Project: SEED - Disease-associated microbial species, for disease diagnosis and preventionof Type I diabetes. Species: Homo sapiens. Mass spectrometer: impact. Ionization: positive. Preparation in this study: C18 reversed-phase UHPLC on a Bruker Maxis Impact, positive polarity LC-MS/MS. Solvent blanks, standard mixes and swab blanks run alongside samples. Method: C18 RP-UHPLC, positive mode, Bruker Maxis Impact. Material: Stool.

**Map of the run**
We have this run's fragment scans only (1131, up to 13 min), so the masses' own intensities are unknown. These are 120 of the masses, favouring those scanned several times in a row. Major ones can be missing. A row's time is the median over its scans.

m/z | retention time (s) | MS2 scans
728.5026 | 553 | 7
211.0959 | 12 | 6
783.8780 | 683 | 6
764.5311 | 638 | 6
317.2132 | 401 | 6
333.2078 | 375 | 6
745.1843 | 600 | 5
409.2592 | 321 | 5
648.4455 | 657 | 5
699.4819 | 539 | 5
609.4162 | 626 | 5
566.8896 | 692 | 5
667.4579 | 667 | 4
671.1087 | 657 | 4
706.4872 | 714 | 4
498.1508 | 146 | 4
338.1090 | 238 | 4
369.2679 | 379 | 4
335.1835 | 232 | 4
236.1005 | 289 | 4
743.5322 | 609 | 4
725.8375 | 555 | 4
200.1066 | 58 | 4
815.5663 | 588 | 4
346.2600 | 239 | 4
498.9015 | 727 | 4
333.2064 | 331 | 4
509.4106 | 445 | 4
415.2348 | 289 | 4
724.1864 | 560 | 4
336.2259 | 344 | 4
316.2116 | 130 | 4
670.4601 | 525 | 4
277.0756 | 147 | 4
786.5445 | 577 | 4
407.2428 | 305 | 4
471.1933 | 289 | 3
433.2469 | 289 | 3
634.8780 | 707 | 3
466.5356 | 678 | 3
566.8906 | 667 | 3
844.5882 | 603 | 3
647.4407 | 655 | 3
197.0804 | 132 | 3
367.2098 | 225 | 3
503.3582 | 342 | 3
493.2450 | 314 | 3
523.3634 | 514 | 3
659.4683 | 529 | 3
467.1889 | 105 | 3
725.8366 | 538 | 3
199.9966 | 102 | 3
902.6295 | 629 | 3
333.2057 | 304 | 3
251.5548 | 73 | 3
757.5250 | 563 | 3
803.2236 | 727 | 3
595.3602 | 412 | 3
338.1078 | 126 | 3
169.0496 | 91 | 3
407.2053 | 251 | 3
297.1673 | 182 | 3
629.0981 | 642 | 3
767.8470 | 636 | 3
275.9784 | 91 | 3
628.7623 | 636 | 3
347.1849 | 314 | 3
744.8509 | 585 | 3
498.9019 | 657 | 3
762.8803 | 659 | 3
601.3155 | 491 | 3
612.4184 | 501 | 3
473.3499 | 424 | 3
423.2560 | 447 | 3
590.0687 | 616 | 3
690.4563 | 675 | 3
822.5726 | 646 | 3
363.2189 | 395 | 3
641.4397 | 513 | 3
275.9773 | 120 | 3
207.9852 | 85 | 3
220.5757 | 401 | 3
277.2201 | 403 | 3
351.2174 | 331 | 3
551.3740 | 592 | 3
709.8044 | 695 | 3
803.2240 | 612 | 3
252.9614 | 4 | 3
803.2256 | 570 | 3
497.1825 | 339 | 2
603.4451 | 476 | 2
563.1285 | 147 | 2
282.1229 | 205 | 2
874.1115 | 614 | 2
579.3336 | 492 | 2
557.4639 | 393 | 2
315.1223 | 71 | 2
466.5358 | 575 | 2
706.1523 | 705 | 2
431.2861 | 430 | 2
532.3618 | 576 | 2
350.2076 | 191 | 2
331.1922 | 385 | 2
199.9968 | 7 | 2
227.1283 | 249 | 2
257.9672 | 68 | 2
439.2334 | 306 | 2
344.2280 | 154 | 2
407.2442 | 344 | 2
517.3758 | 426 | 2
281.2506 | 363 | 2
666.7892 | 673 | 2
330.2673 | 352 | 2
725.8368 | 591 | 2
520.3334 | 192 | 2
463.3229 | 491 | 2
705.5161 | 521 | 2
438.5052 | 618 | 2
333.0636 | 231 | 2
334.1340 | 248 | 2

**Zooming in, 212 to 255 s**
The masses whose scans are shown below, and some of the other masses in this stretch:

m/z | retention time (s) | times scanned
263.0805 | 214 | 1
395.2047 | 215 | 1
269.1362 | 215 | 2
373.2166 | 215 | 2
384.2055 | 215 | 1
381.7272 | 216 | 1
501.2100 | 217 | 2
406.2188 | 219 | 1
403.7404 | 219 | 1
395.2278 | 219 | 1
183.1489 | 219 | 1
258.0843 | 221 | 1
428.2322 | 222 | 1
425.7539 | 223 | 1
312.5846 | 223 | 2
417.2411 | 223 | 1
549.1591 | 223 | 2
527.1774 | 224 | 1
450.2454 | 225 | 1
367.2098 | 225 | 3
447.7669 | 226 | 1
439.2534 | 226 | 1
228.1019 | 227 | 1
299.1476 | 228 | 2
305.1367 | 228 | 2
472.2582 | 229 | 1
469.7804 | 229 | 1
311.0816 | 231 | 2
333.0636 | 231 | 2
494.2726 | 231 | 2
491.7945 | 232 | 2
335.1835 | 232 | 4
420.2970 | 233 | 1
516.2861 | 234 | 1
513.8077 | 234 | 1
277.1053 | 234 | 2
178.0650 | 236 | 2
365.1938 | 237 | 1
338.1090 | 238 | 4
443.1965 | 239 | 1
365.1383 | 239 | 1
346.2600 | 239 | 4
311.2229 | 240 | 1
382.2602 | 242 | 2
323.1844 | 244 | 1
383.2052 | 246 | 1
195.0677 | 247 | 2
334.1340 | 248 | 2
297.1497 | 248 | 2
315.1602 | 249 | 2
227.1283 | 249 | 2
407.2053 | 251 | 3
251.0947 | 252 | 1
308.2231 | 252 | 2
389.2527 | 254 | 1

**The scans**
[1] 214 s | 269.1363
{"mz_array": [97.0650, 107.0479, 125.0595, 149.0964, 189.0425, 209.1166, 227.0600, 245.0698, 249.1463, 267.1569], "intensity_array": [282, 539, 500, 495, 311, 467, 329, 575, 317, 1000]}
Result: C12H22NaO5+; most likely C12H22O5 as [M+Na]+. No structure assigned. Another ion of the same compound would help confirm this.
Peak formulas, by exact mass: 97.0650 C6H9O+ | 125.0595 C7H9O2+ | 149.0964 C10H13O+

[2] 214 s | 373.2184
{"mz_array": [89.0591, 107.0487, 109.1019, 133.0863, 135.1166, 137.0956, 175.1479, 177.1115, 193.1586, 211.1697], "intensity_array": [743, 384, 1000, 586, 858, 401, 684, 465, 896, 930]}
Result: C19H33O7+; most likely C19H32O7 as [M+H]+. No structure assigned. A better scan would help confirm this.
Peak formulas, by exact mass: 89.0591 C4H9O2+ | 107.0487 C7H7O+ | 109.1019 C8H13+ | 133.0863 C6H13O3+ | 135.1166 C10H15+ | 137.0956 C9H13O+ | 175.1479 C13H19+ | 177.1115 C8H17O4+ | 193.1586 C13H21O+ | 211.1697 C13H23O2+
Structure candidates for C19H32O7 [M+H]+, most likely first: CC1=CC(=O)CC(C)(C)C1CCC(C)OC1OC(CO)C(O)C(O)C1O (10%) | not listed (90%)

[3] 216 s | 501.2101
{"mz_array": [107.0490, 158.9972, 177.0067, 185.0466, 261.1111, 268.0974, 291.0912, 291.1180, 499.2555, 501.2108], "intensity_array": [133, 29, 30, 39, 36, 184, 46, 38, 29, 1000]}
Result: C25H34NaO9+; most likely C25H34O9 as [M+Na]+. No structure assigned.
Peak formulas, by exact mass: 107.0490 C7H7O+ | 185.0466 C8H9O5+ | 291.1180 C14H20NaO5+ | 501.2108 C25H34NaO9+ (precursor)
Structure candidates for C25H34O9 [M+Na]+, most likely first: OCC1OC(OC(CCc2ccc(O)cc2)CC(O)CCc2ccc(O)cc2)C(O)C(O)C1O (51%) | not listed (49%)

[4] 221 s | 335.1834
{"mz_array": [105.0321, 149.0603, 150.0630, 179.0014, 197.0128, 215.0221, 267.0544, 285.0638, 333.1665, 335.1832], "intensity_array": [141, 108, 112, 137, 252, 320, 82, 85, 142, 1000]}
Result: Best ion formula, uncertain: C17H28NaO5+. This spectrum alone may not be enough to confirm it.

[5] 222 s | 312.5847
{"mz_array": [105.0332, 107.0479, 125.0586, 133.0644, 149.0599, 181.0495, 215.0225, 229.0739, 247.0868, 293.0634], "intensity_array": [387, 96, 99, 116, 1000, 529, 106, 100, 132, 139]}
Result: Not annotated.

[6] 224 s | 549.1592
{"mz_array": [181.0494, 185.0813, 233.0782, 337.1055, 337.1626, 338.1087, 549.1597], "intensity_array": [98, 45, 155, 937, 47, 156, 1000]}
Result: [M+Na]+ of C24H30O13; a weak lead is COc1cc(C(=O)OCC2OC(Oc3cc(OC)c(OC)c(OC)c3)C(O)C(O)C2O)cc(OC)c1O or something close to it. Class: Tannins. Another ion of the same compound would help confirm this.
Peak formulas, by exact mass: 185.0813 C9H13O4+ | 233.0782 C11H14NaO4+ | 337.1055 C18H18NaO5+ | 549.1597 C24H30NaO13+ (precursor)

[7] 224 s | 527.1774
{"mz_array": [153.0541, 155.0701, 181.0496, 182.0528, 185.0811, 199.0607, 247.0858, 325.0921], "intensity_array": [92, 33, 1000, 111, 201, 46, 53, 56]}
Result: Comes out with scan 6, and together they fit one molecule, C24H30O13, as [M+Na]+ there and [M+H]+ here. [M+H]+ of C24H30O13; a weak lead is COc1cc(C(=O)OCC2OC(Oc3cc(OC)c(OC)c(OC)c3)C(O)C(O)C2O)cc(OC)c1O or something close to it. Class: Tannins.
Peak formulas, by exact mass: 153.0541 C8H9O3+ | 181.0496 C9H9O4+ | 185.0811 C9H13O4+ | 199.0607 C9H11O5+ | 325.0921 C15H17O8+
Structure candidates for C24H30O13 [M+H]+, most likely first: COc1cc(C(=O)OCC2OC(Oc3cc(OC)c(OC)c(OC)c3)C(O)C(O)C2O)cc(OC)c1O (12%) | COc1cc(OC)c(OC2OC(COC(=O)c3cc(OC)c(O)c(OC)c3)C(O)C(O)C2O)c(OC)c1 (in silico) (4%) | not listed (84%)

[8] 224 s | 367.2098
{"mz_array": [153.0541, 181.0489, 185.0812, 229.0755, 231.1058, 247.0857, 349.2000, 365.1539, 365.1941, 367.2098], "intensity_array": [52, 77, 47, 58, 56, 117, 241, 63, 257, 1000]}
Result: Best ion formula, uncertain: C18H32NaO6+. A better scan would help confirm this.

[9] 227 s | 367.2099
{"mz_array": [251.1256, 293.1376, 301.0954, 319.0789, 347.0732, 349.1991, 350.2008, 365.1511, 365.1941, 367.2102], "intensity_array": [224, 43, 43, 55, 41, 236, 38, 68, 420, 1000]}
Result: Best ion formula, uncertain: C18H32NaO6+. A better scan would help confirm this.

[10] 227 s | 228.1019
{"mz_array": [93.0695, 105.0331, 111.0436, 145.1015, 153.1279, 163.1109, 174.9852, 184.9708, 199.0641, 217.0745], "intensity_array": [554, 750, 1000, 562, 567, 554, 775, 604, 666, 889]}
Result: No annotation.

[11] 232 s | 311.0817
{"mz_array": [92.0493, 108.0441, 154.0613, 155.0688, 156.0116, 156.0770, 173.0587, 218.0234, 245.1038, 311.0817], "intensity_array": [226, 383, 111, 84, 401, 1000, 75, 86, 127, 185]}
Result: Composition C12H15N4O4S+; not identified further. Class: Benzene and substituted derivatives.
Peak formulas, by exact mass: 92.0493 C6H6N+ | 108.0441 C6H6NO+ | 154.0613 C6H8N3O2+ | 156.0116 C6H6NO2S+ | 156.0770 C6H10N3O2+ | 218.0234 C6H8N3O4S+ (loss of C6H7N) | 245.1038 C12H13N4O2+ (loss of H2O2S) | 311.0817 C12H15N4O4S+ (precursor)

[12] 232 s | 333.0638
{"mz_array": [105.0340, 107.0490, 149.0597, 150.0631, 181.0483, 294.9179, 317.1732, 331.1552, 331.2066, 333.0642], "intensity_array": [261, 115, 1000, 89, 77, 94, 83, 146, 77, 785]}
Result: [M+Na]+ of C12H14N4O4S; a weak lead is Sulfadimethoxine, COc1cc(NS(=O)(=O)c2ccc(N)cc2)nc(OC)n1 or something close to it. A better scan would help confirm this.
Peak formulas, by exact mass: 105.0340 C7H5O+ | 107.0490 C7H7O+ | 149.0597 C9H9O2+ | 333.0642 C12H14N4NaO4S+ (precursor)
Structure candidates for C12H14N4O4S [M+Na]+, most likely first: Sulfadimethoxine, COc1cc(NS(=O)(=O)c2ccc(N)cc2)nc(OC)n1 (23%) | not listed (77%)

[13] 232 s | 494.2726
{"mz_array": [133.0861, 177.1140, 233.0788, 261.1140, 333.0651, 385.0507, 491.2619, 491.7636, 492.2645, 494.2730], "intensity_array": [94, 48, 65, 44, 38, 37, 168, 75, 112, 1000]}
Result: Unassigned.

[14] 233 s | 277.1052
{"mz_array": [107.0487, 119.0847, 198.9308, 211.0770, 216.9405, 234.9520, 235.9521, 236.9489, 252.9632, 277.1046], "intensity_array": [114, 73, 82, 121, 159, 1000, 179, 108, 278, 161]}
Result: Reads as inorganic or metal-containing ion. A better scan would help confirm this.

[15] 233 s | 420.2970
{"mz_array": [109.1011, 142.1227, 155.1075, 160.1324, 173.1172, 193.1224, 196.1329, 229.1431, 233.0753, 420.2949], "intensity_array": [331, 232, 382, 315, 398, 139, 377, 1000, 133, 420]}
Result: Tentative formulas, best first: C21H42NO7+ 0.83. If right, neutral C21H41NO7, [M+H]+. Assuming C21H42NO7+: fragment formulas: 229.1431 C12H21O4+, 196.1329 C11H18NO2+, 193.1224 C12H17O2+, 173.1172 C9H17O3+, 160.1324 C8H18NO2+, 155.1075 C9H15O2+, 142.1227 C8H16NO+, 109.1011 C8H13+.

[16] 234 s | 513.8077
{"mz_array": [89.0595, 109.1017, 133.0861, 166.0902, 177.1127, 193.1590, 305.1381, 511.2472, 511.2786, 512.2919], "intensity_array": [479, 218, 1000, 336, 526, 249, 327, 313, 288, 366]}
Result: Small ions: 89.0595 C4H9O2+. Commonly read as 89.0595 (polyethylene glycol unit), though other structures fit.

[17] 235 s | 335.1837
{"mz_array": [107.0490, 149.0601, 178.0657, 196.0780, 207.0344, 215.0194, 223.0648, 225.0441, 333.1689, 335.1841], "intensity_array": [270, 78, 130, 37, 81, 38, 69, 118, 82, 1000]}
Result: Best ion formula, uncertain: C17H28NaO5+. Another ion of the same compound would help confirm this.

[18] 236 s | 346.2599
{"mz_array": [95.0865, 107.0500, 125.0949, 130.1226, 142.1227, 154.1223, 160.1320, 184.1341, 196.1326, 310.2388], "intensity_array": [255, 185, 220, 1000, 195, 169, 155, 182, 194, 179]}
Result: C18H36NO5+; most likely C18H35NO5 as [M+H]+. No structure assigned.
Peak formulas, by exact mass: 95.0865 C7H11+ | 107.0500 C7H7O+ | 125.0949 C8H13O+ | 130.1226 C7H16NO+ | 142.1227 C8H16NO+ | 154.1223 C9H16NO+ | 160.1320 C8H18NO2+ | 184.1341 C10H18NO2+ | 310.2388 C18H32NO3+ (loss of 2 H2O)

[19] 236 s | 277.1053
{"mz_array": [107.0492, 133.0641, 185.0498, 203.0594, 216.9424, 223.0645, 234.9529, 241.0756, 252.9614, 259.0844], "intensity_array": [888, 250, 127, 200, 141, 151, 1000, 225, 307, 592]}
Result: Reads as inorganic or metal-containing ion. A better scan would help confirm this.

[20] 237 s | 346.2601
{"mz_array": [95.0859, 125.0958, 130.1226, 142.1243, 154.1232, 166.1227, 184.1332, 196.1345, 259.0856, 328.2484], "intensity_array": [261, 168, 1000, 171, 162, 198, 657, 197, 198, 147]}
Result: C18H36NO5+; most likely C18H35NO5 as [M+H]+. No structure assigned.
Peak formulas, by exact mass: 95.0859 C7H11+ | 125.0958 C8H13O+ | 130.1226 C7H16NO+ | 142.1243 C8H16NO+ | 154.1232 C9H16NO+ | 166.1227 C10H16NO+ | 184.1332 C10H18NO2+ | 328.2484 C18H34NO4+ (loss of H2O)

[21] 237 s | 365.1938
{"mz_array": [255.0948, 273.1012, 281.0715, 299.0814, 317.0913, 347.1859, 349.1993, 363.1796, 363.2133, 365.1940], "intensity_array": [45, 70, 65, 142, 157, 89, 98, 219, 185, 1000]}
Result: Best ion formula, uncertain: C16H33N2O3S2+. A better scan would help confirm this.

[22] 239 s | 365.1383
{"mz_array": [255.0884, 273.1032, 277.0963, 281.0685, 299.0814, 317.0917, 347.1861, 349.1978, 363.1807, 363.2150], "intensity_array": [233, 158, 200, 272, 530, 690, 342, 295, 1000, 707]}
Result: Composition C20H22NaO5+; not identified further. Another ion of the same compound would help confirm this.

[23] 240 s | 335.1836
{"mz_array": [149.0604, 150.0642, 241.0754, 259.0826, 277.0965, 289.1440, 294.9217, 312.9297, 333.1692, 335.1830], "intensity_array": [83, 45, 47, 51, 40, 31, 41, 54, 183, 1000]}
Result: Composition C17H28NaO5+; not identified further. Another ion of the same compound would help confirm this.

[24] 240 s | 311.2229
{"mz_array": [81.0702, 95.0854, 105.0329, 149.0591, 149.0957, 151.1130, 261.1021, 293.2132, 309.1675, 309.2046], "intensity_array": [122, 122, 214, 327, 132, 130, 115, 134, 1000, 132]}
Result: Best ion formula, uncertain: C18H31O4+.
Peak formulas, by exact mass: 81.0702 C6H9+ | 95.0854 C7H11+ | 105.0329 C7H5O+ | 149.0591 C9H9O2+ | 149.0957 C10H13O+ | 151.1130 C10H15O+ | 293.2132 C18H29O3+ (loss of H2O)

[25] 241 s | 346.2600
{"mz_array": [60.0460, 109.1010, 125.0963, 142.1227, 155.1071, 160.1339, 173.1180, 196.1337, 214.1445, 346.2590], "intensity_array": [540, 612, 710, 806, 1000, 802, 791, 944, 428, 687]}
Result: C18H36NO5+; most likely C18H35NO5 as [M+H]+. No structure assigned.
Peak formulas, by exact mass: 60.0460 C2H6NO+ | 109.1010 C8H13+ | 125.0963 C8H13O+ | 142.1227 C8H16NO+ | 155.1071 C9H15O2+ | 160.1339 C8H18NO2+ | 173.1180 C9H17O3+ | 214.1445 C11H20NO3+ | 346.2590 C18H36NO5+ (precursor)

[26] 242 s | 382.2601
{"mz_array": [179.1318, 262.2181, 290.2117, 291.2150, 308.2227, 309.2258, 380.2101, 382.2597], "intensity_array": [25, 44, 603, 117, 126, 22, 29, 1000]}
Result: C21H36NO5+; most likely C21H35NO5 as [M+H]+. No structure assigned.
Peak formulas, by exact mass: 262.2181 C17H28NO+ | 290.2117 C18H28NO2+ (loss of C3H8O3) | 308.2227 C18H30NO3+ (loss of C3H6O2) | 382.2597 C21H36NO5+ (precursor)

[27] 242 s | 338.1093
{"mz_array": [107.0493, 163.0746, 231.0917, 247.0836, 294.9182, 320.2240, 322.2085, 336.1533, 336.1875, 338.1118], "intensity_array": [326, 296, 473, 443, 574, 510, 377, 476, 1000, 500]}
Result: No confident match or formula.

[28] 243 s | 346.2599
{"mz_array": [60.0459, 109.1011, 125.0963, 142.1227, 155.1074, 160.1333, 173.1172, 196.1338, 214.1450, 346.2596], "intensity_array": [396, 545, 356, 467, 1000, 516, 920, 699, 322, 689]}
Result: C18H36NO5+; most likely C18H35NO5 as [M+H]+. No structure assigned.
Peak formulas, by exact mass: 60.0459 C2H6NO+ | 109.1011 C8H13+ | 125.0963 C8H13O+ | 142.1227 C8H16NO+ | 155.1074 C9H15O2+ | 160.1333 C8H18NO2+ | 173.1172 C9H17O3+ | 214.1450 C11H20NO3+ | 346.2596 C18H36NO5+ (precursor)

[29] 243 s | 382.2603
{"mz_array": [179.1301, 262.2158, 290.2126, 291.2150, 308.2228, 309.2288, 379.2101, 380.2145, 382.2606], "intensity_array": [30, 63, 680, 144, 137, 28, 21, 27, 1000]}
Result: C21H36NO5+; most likely C21H35NO5 as [M+H]+. No structure assigned.
Peak formulas, by exact mass: 262.2158 C17H28NO+ | 290.2126 C18H28NO2+ (loss of C3H8O3) | 308.2228 C18H30NO3+ (loss of C3H6O2) | 382.2606 C21H36NO5+ (precursor)

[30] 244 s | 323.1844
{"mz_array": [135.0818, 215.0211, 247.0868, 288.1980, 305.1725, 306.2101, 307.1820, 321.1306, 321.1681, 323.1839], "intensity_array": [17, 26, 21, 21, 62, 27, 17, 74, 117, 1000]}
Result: Neutral losses: H2O to 305.1725.

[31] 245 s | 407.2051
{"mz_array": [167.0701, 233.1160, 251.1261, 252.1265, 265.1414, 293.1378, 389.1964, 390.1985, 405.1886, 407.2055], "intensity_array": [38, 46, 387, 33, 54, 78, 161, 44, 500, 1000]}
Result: Best ion formula, uncertain: C20H32NaO7+.
Peak formulas, by exact mass: 167.0701 C9H11O3+ | 389.1964 C20H30NaO6+ (loss of H2O) | 407.2055 C20H32NaO7+ (precursor)

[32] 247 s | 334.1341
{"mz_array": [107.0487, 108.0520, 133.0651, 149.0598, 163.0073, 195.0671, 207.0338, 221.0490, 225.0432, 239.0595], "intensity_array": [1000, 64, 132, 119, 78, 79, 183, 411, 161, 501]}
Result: Tentative formulas, best first: C14H24NO6S+ 0.08.

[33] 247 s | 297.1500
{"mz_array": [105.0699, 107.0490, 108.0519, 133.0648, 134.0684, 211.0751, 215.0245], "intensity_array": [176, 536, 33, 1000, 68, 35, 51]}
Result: Composition C19H21O3+; not identified further. Class: Diarylheptanoids.
Peak formulas, by exact mass: 105.0699 C8H9+ | 107.0490 C7H7O+ | 133.0648 C9H9O+

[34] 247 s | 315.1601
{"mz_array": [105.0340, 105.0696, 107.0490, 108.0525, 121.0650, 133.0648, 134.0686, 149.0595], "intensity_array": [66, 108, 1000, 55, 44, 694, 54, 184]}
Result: Neutral formula C19H22O4 ([M+H]+); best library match Platyphyllonol, SMILES O=C(CCc1ccc(O)cc1)CC(O)CCc1ccc(O)cc1. (Phenylpropanoids and polyketides > Diarylheptanoids).
Peak formulas, by exact mass: 105.0696 C8H9+ | 107.0490 C7H7O+ hydroxybenzyl | 121.0650 C8H9O+ from *CCc1ccc(O)cc1 | 133.0648 C9H9O+

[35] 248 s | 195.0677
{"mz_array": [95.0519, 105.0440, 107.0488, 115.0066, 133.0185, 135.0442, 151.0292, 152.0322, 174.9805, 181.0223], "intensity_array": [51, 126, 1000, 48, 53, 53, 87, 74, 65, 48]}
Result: Tentative formulas, best first: C10H12ClN2+ 0.29.

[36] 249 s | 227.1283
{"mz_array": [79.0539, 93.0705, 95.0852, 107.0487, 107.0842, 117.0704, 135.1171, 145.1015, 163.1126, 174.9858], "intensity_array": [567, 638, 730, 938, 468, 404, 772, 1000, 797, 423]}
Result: C12H19O4+; most likely C12H18O4 as [M+H]+. No structure assigned.
Peak formulas, by exact mass: 79.0539 C6H7+ | 93.0705 C7H9+ | 95.0852 C7H11+ | 107.0487 C7H7O+ | 107.0842 C8H11+ | 117.0704 C9H9+ | 135.1171 C10H15+ (loss of C2H4O4) | 145.1015 C11H13+ | 163.1126 C11H15O+ (loss of CH2O2 + H2O)

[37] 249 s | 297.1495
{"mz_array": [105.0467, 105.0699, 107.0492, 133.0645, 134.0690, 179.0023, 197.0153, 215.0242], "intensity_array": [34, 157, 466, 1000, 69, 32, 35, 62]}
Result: Appears at about the same time as scan 34, and the two masses fit one molecule, C19H22O4, as [M+H]+ there and [M+H-H2O]+ here. The ion is then C19H21O3+.
Peak formulas, by exact mass: 105.0699 C8H9+ | 107.0492 C7H7O+ | 133.0645 C9H9O+

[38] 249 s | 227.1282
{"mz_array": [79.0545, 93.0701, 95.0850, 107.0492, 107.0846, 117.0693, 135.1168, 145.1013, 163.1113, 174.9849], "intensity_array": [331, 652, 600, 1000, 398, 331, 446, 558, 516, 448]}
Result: C12H19O4+; most likely C12H18O4 as [M+H]+. No structure assigned.
Peak formulas, by exact mass: 79.0545 C6H7+ | 93.0701 C7H9+ | 95.0850 C7H11+ | 107.0492 C7H7O+ | 107.0846 C8H11+ | 117.0693 C9H9+ | 135.1168 C10H15+ (loss of C2H4O4) | 145.1013 C11H13+ | 163.1113 C11H15O+ (loss of CH2O2 + H2O)

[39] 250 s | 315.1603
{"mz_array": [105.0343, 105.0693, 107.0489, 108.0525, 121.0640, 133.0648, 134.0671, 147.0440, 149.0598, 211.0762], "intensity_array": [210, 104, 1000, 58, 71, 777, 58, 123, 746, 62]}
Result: Likely Platyphyllonol, O=C(CCc1ccc(O)cc1)CC(O)CCc1ccc(O)cc1 or a close isomer (C19H22O4, [M+H]+). Class: Diarylheptanoids.
Peak formulas, by exact mass: 105.0343 C7H5O+ | 105.0693 C8H9+ | 107.0489 C7H7O+ | 121.0640 C8H9O+ | 133.0648 C9H9O+ | 147.0440 C9H7O2+ | 149.0598 C9H9O2+ | 211.0762 C14H11O2+
Structure candidates for C19H22O4 [M+H]+, most likely first: Platyphyllonol, O=C(CCc1ccc(O)cc1)CC(O)CCc1ccc(O)cc1 (35%) | not listed (65%)

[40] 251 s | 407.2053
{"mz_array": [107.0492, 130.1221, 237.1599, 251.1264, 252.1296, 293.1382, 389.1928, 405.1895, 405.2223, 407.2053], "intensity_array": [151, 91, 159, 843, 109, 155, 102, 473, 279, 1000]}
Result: Best ion formula, uncertain: C20H32NaO7+.
Peak formulas, by exact mass: 107.0492 C7H7O+ | 389.1928 C20H30NaO6+ (loss of H2O) | 407.2053 C20H32NaO7+ (precursor)

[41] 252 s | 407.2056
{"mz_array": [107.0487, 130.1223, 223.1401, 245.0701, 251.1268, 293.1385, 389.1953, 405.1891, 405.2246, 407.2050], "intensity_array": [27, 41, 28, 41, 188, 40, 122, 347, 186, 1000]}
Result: Best ion formula, uncertain: C20H32NaO7+. A better scan would help confirm this.

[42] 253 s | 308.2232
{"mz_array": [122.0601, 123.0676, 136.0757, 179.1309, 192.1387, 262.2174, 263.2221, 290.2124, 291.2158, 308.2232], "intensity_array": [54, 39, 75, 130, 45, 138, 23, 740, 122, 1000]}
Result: C18H30NO3+; most likely C18H29NO3 as [M+H]+. No structure assigned. Class: Pyridines and derivatives.
Peak formulas, by exact mass: 122.0601 C7H8NO+ | 136.0757 C8H10NO+ | 192.1387 C12H18NO+ | 262.2174 C17H28NO+ (loss of CH2O2) | 290.2124 C18H28NO2+ (loss of H2O) | 308.2232 C18H30NO3+ (precursor)

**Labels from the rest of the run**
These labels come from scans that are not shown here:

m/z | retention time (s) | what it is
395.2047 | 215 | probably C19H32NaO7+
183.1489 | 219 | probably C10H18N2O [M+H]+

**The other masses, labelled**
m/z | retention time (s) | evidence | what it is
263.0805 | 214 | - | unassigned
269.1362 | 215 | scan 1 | probably C12H22O5 [M+Na]+
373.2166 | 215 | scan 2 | probably C19H32O7 [M+H]+
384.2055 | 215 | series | probably a PEG-type polymer or detergent, one of a series with steps of C2H4O
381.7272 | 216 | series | probably a PEG-type polymer or detergent, one of a series with steps of C2H4O
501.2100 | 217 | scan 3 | probably C25H34O9 [M+Na]+
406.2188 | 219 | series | probably a PEG-type polymer or detergent, one of a series with steps of C2H4O
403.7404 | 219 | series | probably a PEG-type polymer or detergent, one of a series with steps of C2H4O
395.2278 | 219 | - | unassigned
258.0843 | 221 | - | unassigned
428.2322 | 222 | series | probably a PEG-type polymer or detergent, one of a series with steps of C2H4O
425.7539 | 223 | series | probably a PEG-type polymer or detergent, one of a series with steps of C2H4O
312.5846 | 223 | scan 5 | unassigned
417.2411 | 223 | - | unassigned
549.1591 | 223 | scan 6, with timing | probably [M+Na]+ of the molecule that gives 527.1774 (C24H30O13)
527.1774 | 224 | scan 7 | tentatively COc1cc(C(=O)OCC2OC(Oc3cc(OC)c(OC)c(OC)c3)C(O)C(O)C2O)cc(OC)c1O or an isomer, C24H30O13 [M+H]+
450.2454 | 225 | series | probably a PEG-type polymer or detergent, one of a series with steps of C2H4O
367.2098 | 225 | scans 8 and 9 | tentatively C18H32NaO6+
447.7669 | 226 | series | probably a PEG-type polymer or detergent, one of a series with steps of C2H4O
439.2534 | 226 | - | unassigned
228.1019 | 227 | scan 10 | unassigned
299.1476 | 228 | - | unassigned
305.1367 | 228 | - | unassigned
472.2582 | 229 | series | probably a PEG-type polymer or detergent, one of a series with steps of C2H4O
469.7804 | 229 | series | probably a PEG-type polymer or detergent, one of a series with steps of C2H4O
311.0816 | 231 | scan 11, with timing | probably [M+H]+ of the molecule that gives 333.0636 (tentatively Sulfadimethoxine or an isomer), often an added standard
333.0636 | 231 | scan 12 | tentatively Sulfadimethoxine or an isomer, C12H14N4O4S [M+Na]+, often an added standard
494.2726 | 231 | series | probably a PEG-type polymer or detergent, one of a series with steps of C2H4O
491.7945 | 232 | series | probably a PEG-type polymer or detergent, one of a series with steps of C2H4O
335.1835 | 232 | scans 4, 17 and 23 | tentatively C17H28NaO5+
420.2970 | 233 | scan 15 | unassigned
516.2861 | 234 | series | probably a PEG-type polymer or detergent, one of a series with steps of C2H4O
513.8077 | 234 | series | probably a PEG-type polymer or detergent, one of a series with steps of C2H4O
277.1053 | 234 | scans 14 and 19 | probably an inorganic or metal-containing ion
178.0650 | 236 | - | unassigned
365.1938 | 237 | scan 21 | tentatively C16H33N2O3S2+
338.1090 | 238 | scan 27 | unassigned
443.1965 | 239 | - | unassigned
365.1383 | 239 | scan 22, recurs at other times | probably C20H22NaO5+ (perhaps background, or a peak's tail)
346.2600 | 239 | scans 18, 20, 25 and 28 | probably C18H35NO5 [M+H]+
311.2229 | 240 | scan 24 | tentatively C18H31O4+
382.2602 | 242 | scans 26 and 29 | probably C21H35NO5 [M+H]+
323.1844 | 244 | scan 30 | unassigned
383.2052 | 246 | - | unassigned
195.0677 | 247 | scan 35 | unassigned
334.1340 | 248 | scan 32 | unassigned
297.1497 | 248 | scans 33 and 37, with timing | probably [M+H-H2O]+ of the molecule that gives 315.1602 (putatively Platyphyllonol)
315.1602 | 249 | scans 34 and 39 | putatively Platyphyllonol, C19H22O4 [M+H]+
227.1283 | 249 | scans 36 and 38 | probably C12H18O4 [M+H]+
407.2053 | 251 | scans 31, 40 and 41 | tentatively C20H32NaO7+
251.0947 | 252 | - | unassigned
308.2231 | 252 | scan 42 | probably C18H29NO3 [M+H]+
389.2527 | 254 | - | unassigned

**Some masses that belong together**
- At 224 s, 2 masses probably come from one molecule, tentatively COc1cc(C(=O)OCC2OC(Oc3cc(OC)c(OC)c(OC)c3)C(O)C(O)C2O)cc(OC)c1O or an isomer (C24H30O13): 527.1774 [M+H]+ and 549.1591 [M+Na]+.
- At 231 s, 2 masses probably come from one molecule, tentatively Sulfadimethoxine or an isomer (C12H14N4O4S), often an added standard: 333.0636 [M+Na]+ and 311.0816 [M+H]+.
- At 249 s, 2 masses probably come from one molecule, putatively Platyphyllonol (C19H22O4): 315.1602 [M+H]+ and 297.1497 [M+H-H2O]+.